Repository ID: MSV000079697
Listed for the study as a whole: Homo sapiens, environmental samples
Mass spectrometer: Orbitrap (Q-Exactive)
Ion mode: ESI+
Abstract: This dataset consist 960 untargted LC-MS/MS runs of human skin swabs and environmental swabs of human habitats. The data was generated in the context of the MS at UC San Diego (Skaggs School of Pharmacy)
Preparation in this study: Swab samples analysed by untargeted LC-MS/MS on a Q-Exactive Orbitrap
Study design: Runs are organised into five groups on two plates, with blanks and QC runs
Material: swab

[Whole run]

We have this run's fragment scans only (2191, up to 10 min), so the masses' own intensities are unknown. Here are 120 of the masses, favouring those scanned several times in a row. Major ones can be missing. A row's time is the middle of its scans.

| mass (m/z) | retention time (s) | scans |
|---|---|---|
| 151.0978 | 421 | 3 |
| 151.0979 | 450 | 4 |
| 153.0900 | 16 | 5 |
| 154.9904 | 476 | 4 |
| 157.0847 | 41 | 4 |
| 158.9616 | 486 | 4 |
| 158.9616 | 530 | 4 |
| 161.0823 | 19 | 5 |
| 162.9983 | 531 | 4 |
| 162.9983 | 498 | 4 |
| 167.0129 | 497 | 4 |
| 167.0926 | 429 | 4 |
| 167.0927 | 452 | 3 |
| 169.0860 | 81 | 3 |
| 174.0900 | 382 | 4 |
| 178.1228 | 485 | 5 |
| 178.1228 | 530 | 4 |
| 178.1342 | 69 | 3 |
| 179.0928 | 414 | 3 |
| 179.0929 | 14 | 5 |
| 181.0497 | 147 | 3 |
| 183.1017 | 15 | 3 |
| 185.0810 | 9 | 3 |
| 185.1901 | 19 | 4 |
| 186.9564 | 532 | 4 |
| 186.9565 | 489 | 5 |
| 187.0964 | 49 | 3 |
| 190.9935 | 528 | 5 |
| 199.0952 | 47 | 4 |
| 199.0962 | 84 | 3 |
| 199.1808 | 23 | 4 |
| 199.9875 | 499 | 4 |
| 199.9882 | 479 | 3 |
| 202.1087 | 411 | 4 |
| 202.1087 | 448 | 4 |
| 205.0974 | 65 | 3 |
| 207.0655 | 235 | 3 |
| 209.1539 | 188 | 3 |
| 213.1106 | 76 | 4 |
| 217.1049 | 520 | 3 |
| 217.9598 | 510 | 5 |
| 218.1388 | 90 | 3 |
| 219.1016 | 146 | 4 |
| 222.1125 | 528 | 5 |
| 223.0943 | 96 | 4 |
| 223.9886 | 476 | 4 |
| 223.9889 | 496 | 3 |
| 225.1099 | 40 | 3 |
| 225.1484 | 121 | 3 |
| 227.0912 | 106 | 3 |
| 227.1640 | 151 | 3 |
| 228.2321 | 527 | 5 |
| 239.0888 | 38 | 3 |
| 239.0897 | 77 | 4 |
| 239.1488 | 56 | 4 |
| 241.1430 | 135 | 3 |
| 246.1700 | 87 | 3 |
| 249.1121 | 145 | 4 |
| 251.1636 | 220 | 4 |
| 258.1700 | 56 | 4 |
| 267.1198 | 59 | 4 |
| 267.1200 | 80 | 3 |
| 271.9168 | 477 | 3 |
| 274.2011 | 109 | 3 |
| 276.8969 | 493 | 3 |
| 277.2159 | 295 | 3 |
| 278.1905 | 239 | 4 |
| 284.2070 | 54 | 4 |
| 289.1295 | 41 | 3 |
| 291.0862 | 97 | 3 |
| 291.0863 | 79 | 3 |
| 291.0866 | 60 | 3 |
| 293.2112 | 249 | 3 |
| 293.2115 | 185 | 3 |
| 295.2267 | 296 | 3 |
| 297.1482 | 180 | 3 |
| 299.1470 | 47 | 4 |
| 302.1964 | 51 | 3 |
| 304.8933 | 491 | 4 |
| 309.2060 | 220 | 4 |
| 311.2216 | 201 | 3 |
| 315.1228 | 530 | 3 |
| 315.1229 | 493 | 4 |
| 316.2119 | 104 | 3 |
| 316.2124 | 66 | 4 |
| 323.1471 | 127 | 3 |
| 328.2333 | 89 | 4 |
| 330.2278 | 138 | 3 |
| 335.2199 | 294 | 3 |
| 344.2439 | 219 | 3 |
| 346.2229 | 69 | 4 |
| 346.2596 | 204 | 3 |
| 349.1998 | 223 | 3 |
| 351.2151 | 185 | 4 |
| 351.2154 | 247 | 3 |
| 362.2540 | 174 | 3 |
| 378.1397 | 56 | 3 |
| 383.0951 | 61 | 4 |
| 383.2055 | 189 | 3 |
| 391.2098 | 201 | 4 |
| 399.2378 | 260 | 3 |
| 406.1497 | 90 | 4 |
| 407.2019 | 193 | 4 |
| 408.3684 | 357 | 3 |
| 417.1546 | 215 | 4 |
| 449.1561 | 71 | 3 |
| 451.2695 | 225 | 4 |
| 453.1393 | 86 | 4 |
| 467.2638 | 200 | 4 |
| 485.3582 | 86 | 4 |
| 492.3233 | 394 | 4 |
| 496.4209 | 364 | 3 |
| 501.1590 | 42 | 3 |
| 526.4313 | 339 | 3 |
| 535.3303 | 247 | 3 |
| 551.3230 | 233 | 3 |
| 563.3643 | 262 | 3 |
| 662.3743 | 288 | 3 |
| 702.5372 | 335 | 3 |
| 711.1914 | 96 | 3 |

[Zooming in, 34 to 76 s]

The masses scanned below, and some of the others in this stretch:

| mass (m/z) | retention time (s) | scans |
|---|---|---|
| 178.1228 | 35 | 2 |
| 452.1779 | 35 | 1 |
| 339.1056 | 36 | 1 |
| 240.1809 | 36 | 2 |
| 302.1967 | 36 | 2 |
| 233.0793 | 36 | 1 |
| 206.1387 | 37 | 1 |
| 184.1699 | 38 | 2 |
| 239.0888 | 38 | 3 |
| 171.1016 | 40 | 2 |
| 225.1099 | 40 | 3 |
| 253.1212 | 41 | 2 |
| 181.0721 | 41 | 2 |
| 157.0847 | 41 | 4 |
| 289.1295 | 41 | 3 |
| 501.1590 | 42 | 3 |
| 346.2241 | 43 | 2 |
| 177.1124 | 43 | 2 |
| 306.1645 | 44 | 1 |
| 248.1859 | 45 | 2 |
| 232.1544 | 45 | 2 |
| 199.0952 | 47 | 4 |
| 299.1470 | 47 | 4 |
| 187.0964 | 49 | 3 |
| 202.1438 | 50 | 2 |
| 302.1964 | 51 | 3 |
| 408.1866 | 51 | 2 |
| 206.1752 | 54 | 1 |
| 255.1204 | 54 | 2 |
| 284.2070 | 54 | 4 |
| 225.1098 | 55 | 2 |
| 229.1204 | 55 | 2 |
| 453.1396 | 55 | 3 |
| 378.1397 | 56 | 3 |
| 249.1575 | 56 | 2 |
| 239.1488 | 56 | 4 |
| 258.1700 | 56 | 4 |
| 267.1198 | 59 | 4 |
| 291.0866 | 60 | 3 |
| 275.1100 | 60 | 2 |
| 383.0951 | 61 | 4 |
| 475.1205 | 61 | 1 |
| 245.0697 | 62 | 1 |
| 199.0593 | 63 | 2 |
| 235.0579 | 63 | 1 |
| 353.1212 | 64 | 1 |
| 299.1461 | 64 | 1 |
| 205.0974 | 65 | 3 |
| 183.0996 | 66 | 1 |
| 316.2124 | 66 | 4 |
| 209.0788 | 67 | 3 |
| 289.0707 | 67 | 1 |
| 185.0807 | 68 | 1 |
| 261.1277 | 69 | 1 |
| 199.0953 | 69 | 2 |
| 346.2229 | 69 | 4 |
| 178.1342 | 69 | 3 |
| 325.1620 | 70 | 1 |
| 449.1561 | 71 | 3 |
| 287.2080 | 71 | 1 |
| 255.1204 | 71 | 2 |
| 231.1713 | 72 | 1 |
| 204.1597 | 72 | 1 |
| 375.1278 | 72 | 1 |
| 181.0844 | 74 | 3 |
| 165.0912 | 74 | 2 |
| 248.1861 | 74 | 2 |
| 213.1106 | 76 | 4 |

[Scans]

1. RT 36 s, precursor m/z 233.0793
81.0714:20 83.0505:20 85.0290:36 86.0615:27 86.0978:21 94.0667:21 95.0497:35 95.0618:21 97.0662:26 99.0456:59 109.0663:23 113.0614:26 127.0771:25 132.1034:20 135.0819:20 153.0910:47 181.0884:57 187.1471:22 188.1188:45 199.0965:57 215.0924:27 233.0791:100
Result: Fragments with one fitting formula: 95.0497 C6H7O+, 85.0290 C4H5O2+. Formula: undetermined. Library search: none.

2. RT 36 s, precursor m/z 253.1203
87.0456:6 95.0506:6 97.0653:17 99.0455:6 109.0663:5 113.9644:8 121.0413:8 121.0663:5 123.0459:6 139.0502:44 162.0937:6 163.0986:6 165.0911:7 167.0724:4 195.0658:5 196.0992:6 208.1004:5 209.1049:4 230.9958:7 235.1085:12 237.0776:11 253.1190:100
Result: Likely formula C12H16N2O4 ([M+H]+, ion C12H17N2O4+).
Assigned peaks:
- 97.0653: C6H9O+
- 139.0502: C6H7N2O2+
- 163.0986: C10H13NO+•
- 165.0911: C10H13O2+ (loss of C2H4N2O2)
- 195.0658: C10H11O4+ (loss of C2H6N2)
- 209.1049: C11H15NO3+•
- 235.1085: C12H15N2O3+ (loss of H2O)
- 253.1190: C12H17N2O4+ (precursor)

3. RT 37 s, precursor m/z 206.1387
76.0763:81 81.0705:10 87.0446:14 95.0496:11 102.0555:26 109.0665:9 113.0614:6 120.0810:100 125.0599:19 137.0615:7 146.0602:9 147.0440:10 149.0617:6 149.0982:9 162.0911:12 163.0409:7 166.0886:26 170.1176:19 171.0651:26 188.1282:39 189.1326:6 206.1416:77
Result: Neutral losses: H2O to 188.1282, 2 H2O to 170.1176. Formula candidates: C9H20NO4+ 0.93. Under C9H20NO4+: fragment formulas: 188.1282 C9H18NO3+, 170.1176 C9H16NO2+, 125.0599 C7H9O2+, 120.0810 C8H10N+, 102.0555 C4H8NO2+, 95.0496 C6H7O+, 87.0446 C4H7O2+, 81.0705 C6H9+, 76.0763 C3H10NO+. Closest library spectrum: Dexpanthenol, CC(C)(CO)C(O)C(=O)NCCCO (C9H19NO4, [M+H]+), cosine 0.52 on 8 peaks; too weak to name it.

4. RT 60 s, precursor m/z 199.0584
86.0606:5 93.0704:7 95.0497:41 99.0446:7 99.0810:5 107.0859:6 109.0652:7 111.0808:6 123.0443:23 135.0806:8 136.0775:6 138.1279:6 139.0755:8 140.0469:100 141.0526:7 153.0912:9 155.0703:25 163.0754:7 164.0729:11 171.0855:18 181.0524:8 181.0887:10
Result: Fragments with one fitting formula: 155.0703 C8H11O3+, 99.0810 C6H11O+, 99.0446 C5H7O2+. Formula: undetermined. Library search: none.

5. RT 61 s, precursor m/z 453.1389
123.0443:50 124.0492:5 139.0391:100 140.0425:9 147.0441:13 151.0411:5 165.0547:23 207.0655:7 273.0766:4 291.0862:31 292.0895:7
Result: [M+H]+ of C21H24O11; a weak lead is Catechin 7-O-glucopyranoside, OCC1OC(Oc2cc(O)c3c(c2)OC(c2ccc(O)c(O)c2)C(O)C3)C(O)C(O)C1O or something close to it. Likely class: Flavonoids.
Assigned peaks:
- 123.0443: C7H7O2+
- 139.0391: C7H7O3+
- 147.0441: C9H7O2+
- 165.0547: C9H9O3+
- 207.0655: C11H11O4+
- 273.0766: C15H13O5+
- 291.0862: C15H15O6+

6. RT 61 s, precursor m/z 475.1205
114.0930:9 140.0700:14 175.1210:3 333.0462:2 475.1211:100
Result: The ion is C21H24NaO11+. This ion alone may not settle the call.

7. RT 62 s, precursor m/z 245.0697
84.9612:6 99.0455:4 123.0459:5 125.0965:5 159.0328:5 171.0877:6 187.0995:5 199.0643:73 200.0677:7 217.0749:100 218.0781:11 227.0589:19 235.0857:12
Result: Likely metal adduct ion.

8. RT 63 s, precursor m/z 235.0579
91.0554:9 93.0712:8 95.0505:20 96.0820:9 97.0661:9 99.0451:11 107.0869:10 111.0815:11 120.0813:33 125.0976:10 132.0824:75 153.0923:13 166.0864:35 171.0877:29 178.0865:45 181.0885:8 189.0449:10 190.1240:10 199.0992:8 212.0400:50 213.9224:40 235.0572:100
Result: Fragments with one fitting formula: 171.0877 C6H11N4O2+. Formula: undetermined. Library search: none.

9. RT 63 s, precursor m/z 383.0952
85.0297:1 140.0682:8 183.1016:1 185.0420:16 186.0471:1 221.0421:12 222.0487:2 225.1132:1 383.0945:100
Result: Likely formula C15H20O10 ([M+Na]+, ion C15H20NaO10+).
Assigned peaks:
- 183.1016: C10H15O3+
- 185.0420: C6H10NaO5+
- 221.0421: C9H10NaO5+
- 225.1132: C12H17O4+
- 383.0945: C15H20NaO10+ (precursor)
Ranked candidates for C15H20O10 [M+Na]+:
- Benzoic acid + 1O, 2MeO, O-Hex, COc1cc(C(=O)OC2OC(CO)C(O)C(O)C2O)cc(OC)c1O 11%
- Glucosyringic acid, COc1cc(C(=O)O)cc(OC)c1OC1OC(CO)C(O)C(O)C1O 10%
- COc1cc(C(=O)OC2OC(CO)C(O)C(O)C2O)cc(O)c1OC 6%
- not listed 73%

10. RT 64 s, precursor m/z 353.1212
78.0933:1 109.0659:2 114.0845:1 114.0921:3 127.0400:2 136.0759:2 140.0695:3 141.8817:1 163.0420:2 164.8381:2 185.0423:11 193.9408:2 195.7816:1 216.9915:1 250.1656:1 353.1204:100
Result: Ion formula probably C15H22NaO8+. This scan alone may not settle the call.

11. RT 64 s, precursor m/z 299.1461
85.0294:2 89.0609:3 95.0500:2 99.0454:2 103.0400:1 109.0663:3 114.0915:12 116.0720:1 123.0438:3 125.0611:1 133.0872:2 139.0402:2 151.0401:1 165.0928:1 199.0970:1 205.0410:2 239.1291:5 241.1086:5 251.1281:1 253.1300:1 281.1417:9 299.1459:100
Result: Ion formula probably C13H24NaO6+. This scan alone may not settle the call.

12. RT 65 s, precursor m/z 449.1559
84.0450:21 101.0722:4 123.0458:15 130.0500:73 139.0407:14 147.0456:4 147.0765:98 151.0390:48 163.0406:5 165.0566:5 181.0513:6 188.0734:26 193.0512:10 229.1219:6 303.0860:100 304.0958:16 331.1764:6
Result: Likely formula C21H24N2O9 ([M+H]+, ion C21H25N2O9+).
Assigned peaks:
- 84.0450: C4H6NO+
- 130.0500: C5H8NO3+
- 147.0765: C5H11N2O3+
- 151.0390: C8H7O3+
- 229.1219: C15H17O2+
- 303.0860: C16H15O6+
- 304.0958: C19H14NO3+
Ranked candidates for C21H24N2O9 [M+H]+:
- NC(=O)CCC(NCc1c(O)cc(O)c2c1OC(c1ccc(O)c(O)c1)C(O)C2)C(=O)O (in silico) 15%
- not listed 85%

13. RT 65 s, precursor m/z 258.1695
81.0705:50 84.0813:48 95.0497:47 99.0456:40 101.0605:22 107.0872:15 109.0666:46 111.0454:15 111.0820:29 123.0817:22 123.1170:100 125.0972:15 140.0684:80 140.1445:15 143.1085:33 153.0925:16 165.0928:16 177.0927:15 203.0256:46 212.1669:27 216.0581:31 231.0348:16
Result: Fragments with one fitting formula: 123.1170 C9H15+, 95.0497 C6H7O+, 84.0813 C5H10N+, 81.0705 C6H9+. Possible markers: 84.0813 (lysine or pipecolate immonium). Formula: undetermined. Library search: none.

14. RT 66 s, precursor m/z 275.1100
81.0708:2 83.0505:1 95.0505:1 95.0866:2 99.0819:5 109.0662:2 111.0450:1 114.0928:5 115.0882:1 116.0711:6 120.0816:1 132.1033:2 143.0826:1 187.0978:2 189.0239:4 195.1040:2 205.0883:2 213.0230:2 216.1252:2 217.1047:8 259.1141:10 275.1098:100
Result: Fragments with one fitting formula: 116.0711 C5H10NO2+. Formula: undetermined. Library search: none.

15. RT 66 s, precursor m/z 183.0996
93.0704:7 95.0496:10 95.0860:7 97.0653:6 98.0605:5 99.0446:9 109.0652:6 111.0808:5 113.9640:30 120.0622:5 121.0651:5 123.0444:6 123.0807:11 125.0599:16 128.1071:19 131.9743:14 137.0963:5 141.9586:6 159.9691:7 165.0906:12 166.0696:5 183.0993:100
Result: Fragments with one fitting formula: 125.0599 C7H9O2+, 123.0444 C7H7O2+, 111.0808 C7H11O+, 109.0652 C7H9O+. Formula: undetermined. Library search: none.

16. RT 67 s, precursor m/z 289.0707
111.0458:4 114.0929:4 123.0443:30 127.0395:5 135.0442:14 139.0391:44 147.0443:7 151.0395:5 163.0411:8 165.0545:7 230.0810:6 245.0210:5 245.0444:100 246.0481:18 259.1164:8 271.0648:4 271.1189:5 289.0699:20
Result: Likely formula C15H12O6 ([M+H]+, ion C15H13O6+). This scan alone may not settle the call.
Assigned peaks:
- 123.0443: C7H7O2+
- 127.0395: C6H7O3+
- 135.0442: C8H7O2+
- 139.0391: C7H7O3+
- 147.0443: C9H7O2+
- 151.0395: C8H7O3+
- 165.0545: C9H9O3+
- 245.0444: C13H9O5+ (loss of C2H4O)
- 289.0699: C15H13O6+ (precursor)
Ranked candidates for C15H12O6 [M+H]+:
- 2-(3,4-dihydroxyphenyl)-2H-chromene-3,5,7-triol, OC1=Cc2c(O)cc(O)cc2OC1c1ccc(O)c(O)c1 11%
- Oc1ccc2c(c1)OC1c3c(O)cc(O)cc3OC2C1O 5%
- 2-(2,6-dihydroxyphenyl)-5,7-dihydroxy-4H-chromen-3-one, O=C1Cc2c(O)cc(O)cc2OC1c1c(O)cccc1O 4%
- not listed 80%

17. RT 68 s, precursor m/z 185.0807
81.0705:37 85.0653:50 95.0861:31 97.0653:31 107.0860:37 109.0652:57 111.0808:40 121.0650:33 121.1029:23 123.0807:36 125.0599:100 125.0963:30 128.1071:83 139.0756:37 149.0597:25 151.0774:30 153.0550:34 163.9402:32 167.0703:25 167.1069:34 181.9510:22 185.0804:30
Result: Likely formula C9H12O4 ([M+H]+, ion C9H13O4+).
Assigned peaks:
- 81.0705: C6H9+
- 85.0653: C5H9O+
- 95.0861: C7H11+ (loss of C2H2O4)
- 97.0653: C6H9O+ (loss of C3H4O3)
- 107.0860: C8H11+ (loss of CH2O4)
- 109.0652: C7H9O+ (loss of C2H4O3)
- 111.0808: C7H11O+ (loss of C2H2O3)
- 121.0650: C8H9O+ (loss of CH2O2 + H2O)
- 125.0599: C7H9O2+ (loss of C2H4O2)
- 139.0756: C8H11O2+ (loss of CH2O2)
- 149.0597: C9H9O2+ (loss of 2 H2O)
- 153.0550: C8H9O3+ (loss of CH4O)
- 167.0703: C9H11O3+ (loss of H2O)
- 185.0804: C9H13O4+ (precursor)

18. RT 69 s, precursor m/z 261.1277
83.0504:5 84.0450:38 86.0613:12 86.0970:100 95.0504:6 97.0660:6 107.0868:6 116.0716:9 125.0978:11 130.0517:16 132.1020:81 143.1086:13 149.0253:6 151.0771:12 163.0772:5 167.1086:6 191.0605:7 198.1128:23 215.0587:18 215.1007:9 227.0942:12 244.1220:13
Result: Fragments with one fitting formula: 132.1020 C6H14NO2+, 86.0970 C5H12N+, 84.0450 C4H6NO+. Possible markers: 86.0970 (leucine or isoleucine immonium), 84.0450 (glutamate or glutamine fragment). Formula candidates: C11H21N2O3S+ 0.21. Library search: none.

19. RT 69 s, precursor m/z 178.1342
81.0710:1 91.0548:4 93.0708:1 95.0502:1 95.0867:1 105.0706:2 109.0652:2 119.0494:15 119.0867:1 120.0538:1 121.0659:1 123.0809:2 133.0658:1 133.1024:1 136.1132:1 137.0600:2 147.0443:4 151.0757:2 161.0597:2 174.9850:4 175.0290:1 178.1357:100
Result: Fragments with one fitting formula: 109.0652 C7H9O+, 105.0706 C8H9+, 91.0548 C7H7+. Possible markers: 91.0548 (benzyl or tropylium). Formula: undetermined. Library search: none.

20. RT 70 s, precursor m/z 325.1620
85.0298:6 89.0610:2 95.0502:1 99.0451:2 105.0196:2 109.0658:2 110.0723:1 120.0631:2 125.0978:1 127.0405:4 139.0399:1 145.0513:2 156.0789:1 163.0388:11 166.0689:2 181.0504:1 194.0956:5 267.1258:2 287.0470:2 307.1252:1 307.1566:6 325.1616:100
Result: Ion formula probably C15H26NaO6+. This scan alone may not settle the call.

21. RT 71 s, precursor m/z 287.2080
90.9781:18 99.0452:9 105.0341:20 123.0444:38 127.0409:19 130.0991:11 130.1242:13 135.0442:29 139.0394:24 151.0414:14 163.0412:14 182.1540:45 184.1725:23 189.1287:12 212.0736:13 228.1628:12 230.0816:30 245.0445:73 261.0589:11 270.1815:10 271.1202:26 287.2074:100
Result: Neutral losses: NH3 to 270.1815. Formula: undetermined. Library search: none.

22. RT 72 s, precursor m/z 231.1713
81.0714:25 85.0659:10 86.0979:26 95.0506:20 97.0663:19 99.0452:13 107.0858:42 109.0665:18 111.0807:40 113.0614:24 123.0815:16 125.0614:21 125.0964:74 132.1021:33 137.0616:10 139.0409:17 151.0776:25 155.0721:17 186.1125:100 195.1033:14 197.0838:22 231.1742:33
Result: Ion formula probably C11H23N2O3+. This scan alone may not settle the call.
Assigned peaks:
- 107.0858: C8H11+
- 111.0807: C7H11O+
- 132.1021: C6H14NO2+ (loss of C5H9NO)
- 186.1125: C9H16NO3+ (loss of C2H7N)

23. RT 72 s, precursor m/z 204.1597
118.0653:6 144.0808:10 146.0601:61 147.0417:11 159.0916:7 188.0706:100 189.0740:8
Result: Ion formula probably C10H22NO3+. This scan alone may not settle the call. Much of the strong signal is not assigned to this ion.

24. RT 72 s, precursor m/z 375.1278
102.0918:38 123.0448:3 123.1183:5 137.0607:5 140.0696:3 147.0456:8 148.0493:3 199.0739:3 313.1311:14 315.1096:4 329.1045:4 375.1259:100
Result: Ion formula probably C14H24NaO10+. This scan alone may not settle the call.

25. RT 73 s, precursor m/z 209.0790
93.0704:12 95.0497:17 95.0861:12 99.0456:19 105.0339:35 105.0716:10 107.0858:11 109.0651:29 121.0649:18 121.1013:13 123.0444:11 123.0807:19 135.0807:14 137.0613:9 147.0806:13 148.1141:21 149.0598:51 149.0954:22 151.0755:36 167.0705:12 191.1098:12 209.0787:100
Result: Ion formula probably C9H14NaO4+. This scan alone may not settle the call.
Assigned peaks:
- 93.0704: C7H9+
- 95.0497: C6H7O+
- 95.0861: C7H11+
- 105.0339: C7H5O+
- 107.0858: C8H11+
- 109.0651: C7H9O+
- 121.0649: C8H9O+
- 123.0444: C7H7O2+
- 149.0598: C9H9O2+
- 151.0755: C9H11O2+
- 167.0705: C9H11O3+
- 209.0787: C9H14NaO4+ (precursor)

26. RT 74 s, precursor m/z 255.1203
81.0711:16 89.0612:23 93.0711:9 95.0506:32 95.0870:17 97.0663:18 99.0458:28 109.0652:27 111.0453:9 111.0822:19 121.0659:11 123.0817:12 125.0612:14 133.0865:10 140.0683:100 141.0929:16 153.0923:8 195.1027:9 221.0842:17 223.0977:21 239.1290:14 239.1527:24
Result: Fragments with one fitting formula: 133.0865 C6H13O3+. Formula: undetermined. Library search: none.

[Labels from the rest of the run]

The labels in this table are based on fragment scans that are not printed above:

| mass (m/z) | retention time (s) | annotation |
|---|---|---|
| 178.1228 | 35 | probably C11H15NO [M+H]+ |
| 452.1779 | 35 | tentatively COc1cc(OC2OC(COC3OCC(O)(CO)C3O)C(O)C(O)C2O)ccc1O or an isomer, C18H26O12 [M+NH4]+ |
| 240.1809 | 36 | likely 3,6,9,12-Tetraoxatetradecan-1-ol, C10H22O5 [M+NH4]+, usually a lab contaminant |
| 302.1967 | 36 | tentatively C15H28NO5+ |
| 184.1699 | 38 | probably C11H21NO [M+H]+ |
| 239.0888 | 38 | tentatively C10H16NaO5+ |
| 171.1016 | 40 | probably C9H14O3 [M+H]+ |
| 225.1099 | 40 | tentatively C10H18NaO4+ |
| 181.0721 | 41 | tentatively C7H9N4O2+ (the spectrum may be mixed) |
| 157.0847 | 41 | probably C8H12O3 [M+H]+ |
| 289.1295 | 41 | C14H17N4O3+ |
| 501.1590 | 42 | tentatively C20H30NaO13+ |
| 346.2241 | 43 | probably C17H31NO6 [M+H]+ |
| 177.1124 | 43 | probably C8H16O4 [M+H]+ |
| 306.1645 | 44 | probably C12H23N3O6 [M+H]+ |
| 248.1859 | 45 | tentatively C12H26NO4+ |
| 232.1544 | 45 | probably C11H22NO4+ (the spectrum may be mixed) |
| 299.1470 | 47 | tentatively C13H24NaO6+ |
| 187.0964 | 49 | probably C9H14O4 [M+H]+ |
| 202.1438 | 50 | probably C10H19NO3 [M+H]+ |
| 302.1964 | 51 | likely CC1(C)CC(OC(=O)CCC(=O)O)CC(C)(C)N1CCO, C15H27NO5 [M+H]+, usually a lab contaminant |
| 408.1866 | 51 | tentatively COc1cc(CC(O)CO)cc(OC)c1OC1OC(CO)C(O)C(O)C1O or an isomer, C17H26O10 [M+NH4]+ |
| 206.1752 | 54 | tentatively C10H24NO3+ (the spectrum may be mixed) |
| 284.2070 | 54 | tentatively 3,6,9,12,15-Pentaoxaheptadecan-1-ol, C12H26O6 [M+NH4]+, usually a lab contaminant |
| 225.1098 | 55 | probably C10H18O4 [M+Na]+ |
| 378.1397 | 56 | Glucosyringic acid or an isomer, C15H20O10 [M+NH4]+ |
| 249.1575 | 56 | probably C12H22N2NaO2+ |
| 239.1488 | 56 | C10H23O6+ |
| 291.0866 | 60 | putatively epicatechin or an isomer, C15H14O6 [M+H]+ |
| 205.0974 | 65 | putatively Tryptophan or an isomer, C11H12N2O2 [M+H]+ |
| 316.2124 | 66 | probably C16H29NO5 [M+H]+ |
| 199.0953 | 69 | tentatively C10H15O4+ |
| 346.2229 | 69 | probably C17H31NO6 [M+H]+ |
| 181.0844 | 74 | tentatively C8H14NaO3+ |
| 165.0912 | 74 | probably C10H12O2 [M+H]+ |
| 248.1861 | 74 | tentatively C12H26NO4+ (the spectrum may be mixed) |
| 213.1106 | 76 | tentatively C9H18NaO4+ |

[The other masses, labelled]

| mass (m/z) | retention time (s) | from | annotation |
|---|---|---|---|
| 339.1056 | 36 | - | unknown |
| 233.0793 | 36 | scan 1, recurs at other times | unknown (perhaps background, or a peak's tail) |
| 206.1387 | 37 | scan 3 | unknown |
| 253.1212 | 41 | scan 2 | probably C12H16N2O4 [M+H]+ |
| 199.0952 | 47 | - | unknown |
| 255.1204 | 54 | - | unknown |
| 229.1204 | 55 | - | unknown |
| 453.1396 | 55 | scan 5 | tentatively Catechin 7-O-glucopyranoside or an isomer, C21H24O11 [M+H]+ |
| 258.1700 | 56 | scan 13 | unknown |
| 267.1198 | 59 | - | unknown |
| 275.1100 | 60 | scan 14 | unknown |
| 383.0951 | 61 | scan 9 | probably C15H20O10 [M+Na]+ |
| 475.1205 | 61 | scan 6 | probably C21H24NaO11+ |
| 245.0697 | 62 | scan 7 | probably a metal adduct ion |
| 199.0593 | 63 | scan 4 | unknown |
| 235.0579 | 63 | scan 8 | unknown |
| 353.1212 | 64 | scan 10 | tentatively C15H22NaO8+ |
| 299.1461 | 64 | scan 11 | tentatively C13H24NaO6+ |
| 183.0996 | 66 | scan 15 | unknown |
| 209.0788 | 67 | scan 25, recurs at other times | tentatively C9H14NaO4+ (perhaps background, or a peak's tail) |
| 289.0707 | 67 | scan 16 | probably C15H12O6 [M+H]+ |
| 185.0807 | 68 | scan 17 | probably C9H12O4 [M+H]+ |
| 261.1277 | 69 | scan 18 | unknown |
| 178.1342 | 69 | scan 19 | unknown |
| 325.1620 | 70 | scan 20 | tentatively C15H26NaO6+ |
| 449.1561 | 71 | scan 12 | probably C21H24N2O9 [M+H]+ |
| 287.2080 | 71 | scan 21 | unknown |
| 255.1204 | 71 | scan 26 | unknown |
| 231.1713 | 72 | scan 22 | tentatively C11H23N2O3+ |
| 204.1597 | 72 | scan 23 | tentatively C10H22NO3+ (the spectrum may be mixed) |
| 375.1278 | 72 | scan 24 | tentatively C14H24NaO10+ |